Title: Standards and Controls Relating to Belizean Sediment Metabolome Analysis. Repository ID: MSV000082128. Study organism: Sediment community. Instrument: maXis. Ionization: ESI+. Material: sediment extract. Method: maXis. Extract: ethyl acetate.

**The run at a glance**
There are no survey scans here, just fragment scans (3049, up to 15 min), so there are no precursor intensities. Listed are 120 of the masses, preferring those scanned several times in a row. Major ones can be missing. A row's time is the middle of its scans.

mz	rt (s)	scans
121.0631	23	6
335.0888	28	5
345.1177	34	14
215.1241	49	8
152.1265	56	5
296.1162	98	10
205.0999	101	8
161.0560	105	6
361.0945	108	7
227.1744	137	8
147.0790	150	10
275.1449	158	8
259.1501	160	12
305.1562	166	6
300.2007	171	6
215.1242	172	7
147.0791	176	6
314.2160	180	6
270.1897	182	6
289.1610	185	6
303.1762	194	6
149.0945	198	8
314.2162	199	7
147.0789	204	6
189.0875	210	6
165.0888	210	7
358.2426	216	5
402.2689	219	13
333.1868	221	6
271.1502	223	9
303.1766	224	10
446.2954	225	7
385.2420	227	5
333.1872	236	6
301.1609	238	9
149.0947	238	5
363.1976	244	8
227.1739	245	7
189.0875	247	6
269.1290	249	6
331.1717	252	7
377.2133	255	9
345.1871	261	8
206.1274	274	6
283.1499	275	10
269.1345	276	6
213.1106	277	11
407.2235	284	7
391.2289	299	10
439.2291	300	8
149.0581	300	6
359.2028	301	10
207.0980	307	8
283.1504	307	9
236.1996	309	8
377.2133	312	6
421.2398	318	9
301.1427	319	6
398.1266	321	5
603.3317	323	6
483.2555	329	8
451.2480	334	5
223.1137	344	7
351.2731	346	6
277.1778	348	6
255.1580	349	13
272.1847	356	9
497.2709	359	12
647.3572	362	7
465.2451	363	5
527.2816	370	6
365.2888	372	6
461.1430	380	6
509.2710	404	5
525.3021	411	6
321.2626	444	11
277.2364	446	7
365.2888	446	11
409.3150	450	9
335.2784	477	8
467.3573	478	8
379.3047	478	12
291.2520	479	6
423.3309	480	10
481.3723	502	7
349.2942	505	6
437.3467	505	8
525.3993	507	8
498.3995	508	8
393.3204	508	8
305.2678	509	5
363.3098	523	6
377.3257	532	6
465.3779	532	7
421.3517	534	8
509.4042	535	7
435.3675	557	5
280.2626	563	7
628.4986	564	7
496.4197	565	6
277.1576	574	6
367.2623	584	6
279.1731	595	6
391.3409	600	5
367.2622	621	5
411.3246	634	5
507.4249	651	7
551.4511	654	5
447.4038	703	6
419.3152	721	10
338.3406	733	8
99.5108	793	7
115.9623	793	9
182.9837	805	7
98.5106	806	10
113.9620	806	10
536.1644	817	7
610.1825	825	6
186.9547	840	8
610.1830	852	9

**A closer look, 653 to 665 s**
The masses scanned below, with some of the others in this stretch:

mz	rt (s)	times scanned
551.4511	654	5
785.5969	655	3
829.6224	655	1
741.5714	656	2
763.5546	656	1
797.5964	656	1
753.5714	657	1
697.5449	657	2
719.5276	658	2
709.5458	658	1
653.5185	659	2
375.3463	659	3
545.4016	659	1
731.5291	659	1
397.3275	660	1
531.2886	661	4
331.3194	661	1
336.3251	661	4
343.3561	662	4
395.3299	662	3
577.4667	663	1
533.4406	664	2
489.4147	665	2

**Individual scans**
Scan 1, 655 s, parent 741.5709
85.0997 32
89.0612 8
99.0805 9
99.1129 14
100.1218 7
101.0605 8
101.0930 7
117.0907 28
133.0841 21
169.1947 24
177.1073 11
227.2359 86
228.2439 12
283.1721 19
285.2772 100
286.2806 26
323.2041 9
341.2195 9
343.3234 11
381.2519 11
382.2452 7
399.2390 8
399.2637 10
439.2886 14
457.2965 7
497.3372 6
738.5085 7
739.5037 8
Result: Tentative composition C39H81O12+. (p = 0.57).
Structure candidates for C39H80O12 [M+H]+, most likely first: CCCCCCCCCCCCOCC(C)OCC(C)OCC(C)OCC(C)OCC(C)OCCOCCOCCOCCOCCOCCO, p=0.20 | none of these, p=0.80
Fragment ions: m/z 457.2965 C21H45O10+ | m/z 439.2886 C21H43O9+ | m/z 323.2041 C15H31O7+ | m/z 285.2772 C18H37O2+ | m/z 283.1721 C12H27O7+ | m/z 227.2359 C15H31O+ | m/z 169.1947 C12H25+ | m/z 133.0841 C6H13O3+ | m/z 117.0907 C6H13O2+ | m/z 99.0805 C6H11O+ | m/z 85.0997 C6H13+

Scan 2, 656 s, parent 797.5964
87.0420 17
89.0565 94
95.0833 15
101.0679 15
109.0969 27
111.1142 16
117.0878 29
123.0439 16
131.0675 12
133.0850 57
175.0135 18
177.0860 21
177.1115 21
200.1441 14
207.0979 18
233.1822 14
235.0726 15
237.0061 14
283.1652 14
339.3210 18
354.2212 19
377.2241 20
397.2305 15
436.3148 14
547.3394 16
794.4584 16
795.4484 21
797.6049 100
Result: Low-mass fragments fit 133.0850 C6H13O3+, 123.0439 C7H7O2+. Commonly read as 133.0850 (polyethylene glycol unit), though other structures fit.

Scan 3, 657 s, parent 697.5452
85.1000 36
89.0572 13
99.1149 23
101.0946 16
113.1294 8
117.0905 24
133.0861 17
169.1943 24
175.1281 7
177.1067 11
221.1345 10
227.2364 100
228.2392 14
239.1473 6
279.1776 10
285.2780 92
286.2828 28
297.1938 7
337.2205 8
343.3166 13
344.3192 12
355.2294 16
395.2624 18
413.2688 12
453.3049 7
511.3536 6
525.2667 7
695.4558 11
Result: Tentative composition C37H77O11+.

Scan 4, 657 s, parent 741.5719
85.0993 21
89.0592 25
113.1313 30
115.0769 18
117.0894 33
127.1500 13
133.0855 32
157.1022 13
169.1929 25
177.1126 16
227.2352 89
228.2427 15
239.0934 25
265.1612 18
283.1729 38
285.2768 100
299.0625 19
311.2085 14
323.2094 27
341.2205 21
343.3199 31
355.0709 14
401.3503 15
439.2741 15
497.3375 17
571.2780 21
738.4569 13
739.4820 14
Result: Low-mass fragments fit 133.0855 C6H13O3+, 113.1313 C8H17+, 89.0592 C4H9O2+. Commonly read as 133.0855 (polyethylene glycol unit), 89.0592 (polyethylene glycol unit), though other structures fit.

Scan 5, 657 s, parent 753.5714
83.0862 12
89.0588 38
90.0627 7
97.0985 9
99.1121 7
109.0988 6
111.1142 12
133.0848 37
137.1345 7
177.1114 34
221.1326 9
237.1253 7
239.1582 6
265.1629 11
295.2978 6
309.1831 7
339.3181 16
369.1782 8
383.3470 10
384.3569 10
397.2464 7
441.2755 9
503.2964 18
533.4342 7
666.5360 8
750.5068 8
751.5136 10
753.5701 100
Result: Tentative composition C40H81O12+.

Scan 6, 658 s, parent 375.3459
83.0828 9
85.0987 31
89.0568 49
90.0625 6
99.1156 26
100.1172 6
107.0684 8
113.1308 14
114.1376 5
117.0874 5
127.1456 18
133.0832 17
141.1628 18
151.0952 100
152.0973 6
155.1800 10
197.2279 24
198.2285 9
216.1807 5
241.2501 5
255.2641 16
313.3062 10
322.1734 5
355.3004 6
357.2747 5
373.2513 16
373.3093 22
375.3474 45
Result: Ion C22H47O4+, likely [M+H]+ of C22H46O4; structure open.

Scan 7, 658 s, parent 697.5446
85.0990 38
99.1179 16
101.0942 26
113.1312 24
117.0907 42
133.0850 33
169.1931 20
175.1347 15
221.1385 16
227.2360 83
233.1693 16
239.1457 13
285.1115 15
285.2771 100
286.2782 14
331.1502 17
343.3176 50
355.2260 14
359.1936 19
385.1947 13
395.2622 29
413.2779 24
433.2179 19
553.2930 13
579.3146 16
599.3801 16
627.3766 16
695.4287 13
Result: Tentative composition C37H77O11+.

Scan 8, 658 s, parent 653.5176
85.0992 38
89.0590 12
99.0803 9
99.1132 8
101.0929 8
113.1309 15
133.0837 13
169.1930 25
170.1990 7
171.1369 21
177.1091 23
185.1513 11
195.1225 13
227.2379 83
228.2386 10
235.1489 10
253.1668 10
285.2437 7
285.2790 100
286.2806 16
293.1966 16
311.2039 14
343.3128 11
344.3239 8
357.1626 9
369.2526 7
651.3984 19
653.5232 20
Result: Low-mass fragments fit 171.1369 C10H19O2+, 99.0803 C6H11O+, 89.0590 C4H9O2+.

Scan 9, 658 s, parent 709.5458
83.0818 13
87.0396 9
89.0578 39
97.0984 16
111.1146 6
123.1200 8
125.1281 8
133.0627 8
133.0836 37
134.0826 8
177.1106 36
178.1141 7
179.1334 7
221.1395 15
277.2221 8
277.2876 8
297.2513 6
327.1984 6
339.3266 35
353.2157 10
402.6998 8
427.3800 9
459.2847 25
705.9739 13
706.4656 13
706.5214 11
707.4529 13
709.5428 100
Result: Tentative composition C38H77O11+.

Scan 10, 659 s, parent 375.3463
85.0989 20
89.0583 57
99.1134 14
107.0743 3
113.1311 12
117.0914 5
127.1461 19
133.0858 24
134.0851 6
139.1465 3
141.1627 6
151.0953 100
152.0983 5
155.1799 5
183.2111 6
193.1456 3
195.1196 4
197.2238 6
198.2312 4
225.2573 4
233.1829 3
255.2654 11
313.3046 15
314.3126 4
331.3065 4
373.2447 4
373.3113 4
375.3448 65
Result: Ion C22H47O4+, likely [M+H]+ of C22H46O4; structure open. (p = 0.97).
Structure candidates for C22H46O4 [M+H]+, most likely first: 2-[2-(2-hexadecoxyethoxy)ethoxy]ethanol, CCCCCCCCCCCCCCCCOCCOCCOCCO, p=0.45 | none of these, p=0.55
Fragment ions: m/z 375.3448 C22H47O4+ (precursor) | m/z 255.2654 C17H35O+ | m/z 151.0953 C6H15O4+ | m/z 141.1627 C10H21+ | m/z 113.1311 C8H17+

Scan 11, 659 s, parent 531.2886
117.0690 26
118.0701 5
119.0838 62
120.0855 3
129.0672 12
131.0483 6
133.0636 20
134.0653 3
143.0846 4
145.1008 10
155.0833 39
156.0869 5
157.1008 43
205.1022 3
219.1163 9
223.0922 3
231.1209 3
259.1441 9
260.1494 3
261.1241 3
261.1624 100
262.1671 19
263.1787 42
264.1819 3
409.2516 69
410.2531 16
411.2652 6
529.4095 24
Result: Low-mass fragments fit 157.1008 C12H13+, 145.1008 C11H13+, 117.0690 C9H9+.

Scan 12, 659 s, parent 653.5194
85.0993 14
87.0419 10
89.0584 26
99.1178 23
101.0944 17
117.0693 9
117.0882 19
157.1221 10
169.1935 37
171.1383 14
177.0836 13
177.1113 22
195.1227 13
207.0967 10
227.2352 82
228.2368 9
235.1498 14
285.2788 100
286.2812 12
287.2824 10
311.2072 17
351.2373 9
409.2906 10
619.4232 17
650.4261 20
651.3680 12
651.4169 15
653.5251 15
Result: Tentative composition C35H73O10+.

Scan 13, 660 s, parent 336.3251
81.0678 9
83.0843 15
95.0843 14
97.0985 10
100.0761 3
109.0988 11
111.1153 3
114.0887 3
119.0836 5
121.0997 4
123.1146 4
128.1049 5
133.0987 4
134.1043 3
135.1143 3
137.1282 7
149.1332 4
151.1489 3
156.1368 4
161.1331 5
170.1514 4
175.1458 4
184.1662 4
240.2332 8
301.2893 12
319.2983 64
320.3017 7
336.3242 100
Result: Composition C22H42NO+; not identified further. (p = 0.98).
Fragment ions: m/z 336.3242 C22H42NO+ (precursor) | m/z 319.2983 C22H39O+ | m/z 156.1368 C9H18NO+ | m/z 121.0997 C9H13+ | m/z 111.1153 C8H15+ | m/z 95.0843 C7H11+ | m/z 83.0843 C6H11+

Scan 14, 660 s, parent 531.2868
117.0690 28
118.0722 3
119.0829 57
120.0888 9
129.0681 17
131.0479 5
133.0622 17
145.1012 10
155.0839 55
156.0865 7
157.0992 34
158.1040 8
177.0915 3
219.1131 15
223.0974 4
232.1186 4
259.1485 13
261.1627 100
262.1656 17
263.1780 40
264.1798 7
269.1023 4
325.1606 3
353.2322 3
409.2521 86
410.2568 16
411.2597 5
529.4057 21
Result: Low-mass fragments fit 155.0839 C12H11+, 117.0690 C9H9+.

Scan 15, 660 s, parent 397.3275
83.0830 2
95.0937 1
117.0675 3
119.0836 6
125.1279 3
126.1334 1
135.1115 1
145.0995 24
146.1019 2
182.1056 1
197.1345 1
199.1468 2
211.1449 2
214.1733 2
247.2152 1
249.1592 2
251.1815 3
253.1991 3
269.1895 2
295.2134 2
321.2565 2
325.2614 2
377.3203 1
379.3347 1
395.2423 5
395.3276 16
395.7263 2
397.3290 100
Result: Appears at about the same time as scan 6, and the two masses fit one molecule, C22H46O4, as [M+H]+ there and [M+Na]+ here. Without that clue: Low-mass fragments fit 145.0995 C11H13+, 135.1115 C5H15N2O2+.

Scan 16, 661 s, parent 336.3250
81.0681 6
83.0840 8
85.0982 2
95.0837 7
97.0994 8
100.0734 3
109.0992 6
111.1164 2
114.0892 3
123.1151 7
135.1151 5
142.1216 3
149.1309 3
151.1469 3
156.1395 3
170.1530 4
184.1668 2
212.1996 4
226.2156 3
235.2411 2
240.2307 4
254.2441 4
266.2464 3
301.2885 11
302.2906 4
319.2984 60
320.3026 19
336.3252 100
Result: Composition C22H42NO+; not identified further. (p = 0.99).
Fragment ions: m/z 336.3252 C22H42NO+ (precursor) | m/z 319.2984 C22H39O+ | m/z 266.2464 C17H32NO+ | m/z 240.2307 C15H30NO+ | m/z 235.2411 C17H31+ | m/z 226.2156 C14H28NO+ | m/z 212.1996 C13H26NO+ | m/z 170.1530 C10H20NO+ | m/z 151.1469 C11H19+ | m/z 149.1309 C11H17+ | m/z 142.1216 C8H16NO+ | m/z 135.1151 C10H15+ | m/z 123.1151 C9H15+ | m/z 83.0840 C6H11+

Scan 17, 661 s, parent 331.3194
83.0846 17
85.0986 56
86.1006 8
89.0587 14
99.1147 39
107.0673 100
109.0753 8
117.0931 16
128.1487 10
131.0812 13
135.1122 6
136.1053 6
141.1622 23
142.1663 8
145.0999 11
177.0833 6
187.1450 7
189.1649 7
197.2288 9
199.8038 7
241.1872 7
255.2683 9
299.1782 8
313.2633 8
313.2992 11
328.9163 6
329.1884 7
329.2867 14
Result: Tentative composition C20H43O3+. Some main peaks are unassigned, so the spectrum may be mixed.

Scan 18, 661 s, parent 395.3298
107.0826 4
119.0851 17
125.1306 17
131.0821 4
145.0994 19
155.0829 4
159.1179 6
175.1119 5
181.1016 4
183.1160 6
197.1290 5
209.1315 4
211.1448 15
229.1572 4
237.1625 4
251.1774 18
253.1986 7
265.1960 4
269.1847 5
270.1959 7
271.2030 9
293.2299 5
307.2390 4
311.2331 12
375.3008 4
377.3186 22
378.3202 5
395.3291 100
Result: Composition C28H43O+; not identified further. (p = 0.95).
Structure candidates for C28H42O [M+H]+, most likely first: dehydroergosterol, CC(C)C(C)C=CC(C)C1CCC2C3=CC=C4CC(O)CCC4(C)C3=CCC21C, p=0.14 | 24-methylcholesta-5,7,14,22-tetraen-3beta-ol, CC(C)C(C)C=CC(C)C1CC=C2C3=CC=C4CC(O)CCC4(C)C3CCC21C, p=0.10 | CC(C)C(C)C=CC(C)C1CCC2C3=CC=C4CC(O)C=CC4(C)C3CCC21C, p=0.08 | none of these, p=0.68
Fragment ions: m/z 395.3291 C28H43O+ (precursor) | m/z 377.3186 C28H41+ | m/z 307.2390 C23H31+ | m/z 271.2030 C19H27O+ | m/z 270.1959 C19H26O+• | m/z 251.1774 C19H23+ | m/z 237.1625 C18H21+ | m/z 229.1572 C16H21O+ | m/z 209.1315 C16H17+ | m/z 183.1160 C14H15+ | m/z 145.0994 C11H13+ | m/z 125.1306 C9H17+ | m/z 119.0851 C9H11+

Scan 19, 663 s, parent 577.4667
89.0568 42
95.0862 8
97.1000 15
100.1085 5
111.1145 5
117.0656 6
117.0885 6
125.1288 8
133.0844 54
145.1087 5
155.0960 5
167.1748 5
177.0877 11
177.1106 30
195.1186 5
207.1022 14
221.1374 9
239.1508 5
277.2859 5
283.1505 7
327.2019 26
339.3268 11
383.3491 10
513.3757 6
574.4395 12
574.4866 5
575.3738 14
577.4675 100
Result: Low-mass fragments fit 97.1000 C7H13+.

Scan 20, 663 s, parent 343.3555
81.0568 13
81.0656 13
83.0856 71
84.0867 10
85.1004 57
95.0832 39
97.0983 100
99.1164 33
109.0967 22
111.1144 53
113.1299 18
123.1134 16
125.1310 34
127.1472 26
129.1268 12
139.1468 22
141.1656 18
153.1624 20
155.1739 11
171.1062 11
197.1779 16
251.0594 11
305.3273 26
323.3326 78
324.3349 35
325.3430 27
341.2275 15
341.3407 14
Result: Ion C22H47O2+, likely [M+H]+ of C22H46O2; structure open. Some main peaks are unassigned, so the spectrum may be mixed.

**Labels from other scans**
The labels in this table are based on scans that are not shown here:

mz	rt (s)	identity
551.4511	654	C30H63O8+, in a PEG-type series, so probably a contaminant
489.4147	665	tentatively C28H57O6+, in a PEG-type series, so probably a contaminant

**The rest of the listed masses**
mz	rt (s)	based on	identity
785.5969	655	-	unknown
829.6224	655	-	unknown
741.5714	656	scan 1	tentatively C39H81O12+
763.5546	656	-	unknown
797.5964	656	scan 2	unknown
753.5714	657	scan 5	tentatively C40H81O12+
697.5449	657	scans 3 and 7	tentatively C37H77O11+
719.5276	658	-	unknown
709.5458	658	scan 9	tentatively C38H77O11+
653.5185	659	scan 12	tentatively C35H73O10+
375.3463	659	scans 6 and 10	probably C22H46O4 [M+H]+
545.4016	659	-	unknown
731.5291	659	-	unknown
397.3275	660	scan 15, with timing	probably [M+Na]+ of the molecule that gives 375.3463 (C22H46O4)
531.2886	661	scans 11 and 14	unknown
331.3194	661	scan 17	tentatively C20H43O3+ (the spectrum may be mixed)
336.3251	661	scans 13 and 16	C22H42NO+
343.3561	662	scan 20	probably C22H46O2 [M+H]+ (the spectrum may be mixed)
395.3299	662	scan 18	C28H43O+
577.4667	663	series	probably a PEG-type polymer or detergent, one of a series with steps of C2H4O
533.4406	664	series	probably a PEG-type polymer or detergent, one of a series with steps of C2H4O

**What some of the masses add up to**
- At 659 s, 2 masses probably come from one molecule, C22H46O4: 375.3463 [M+H]+ and 397.3275 [M+Na]+.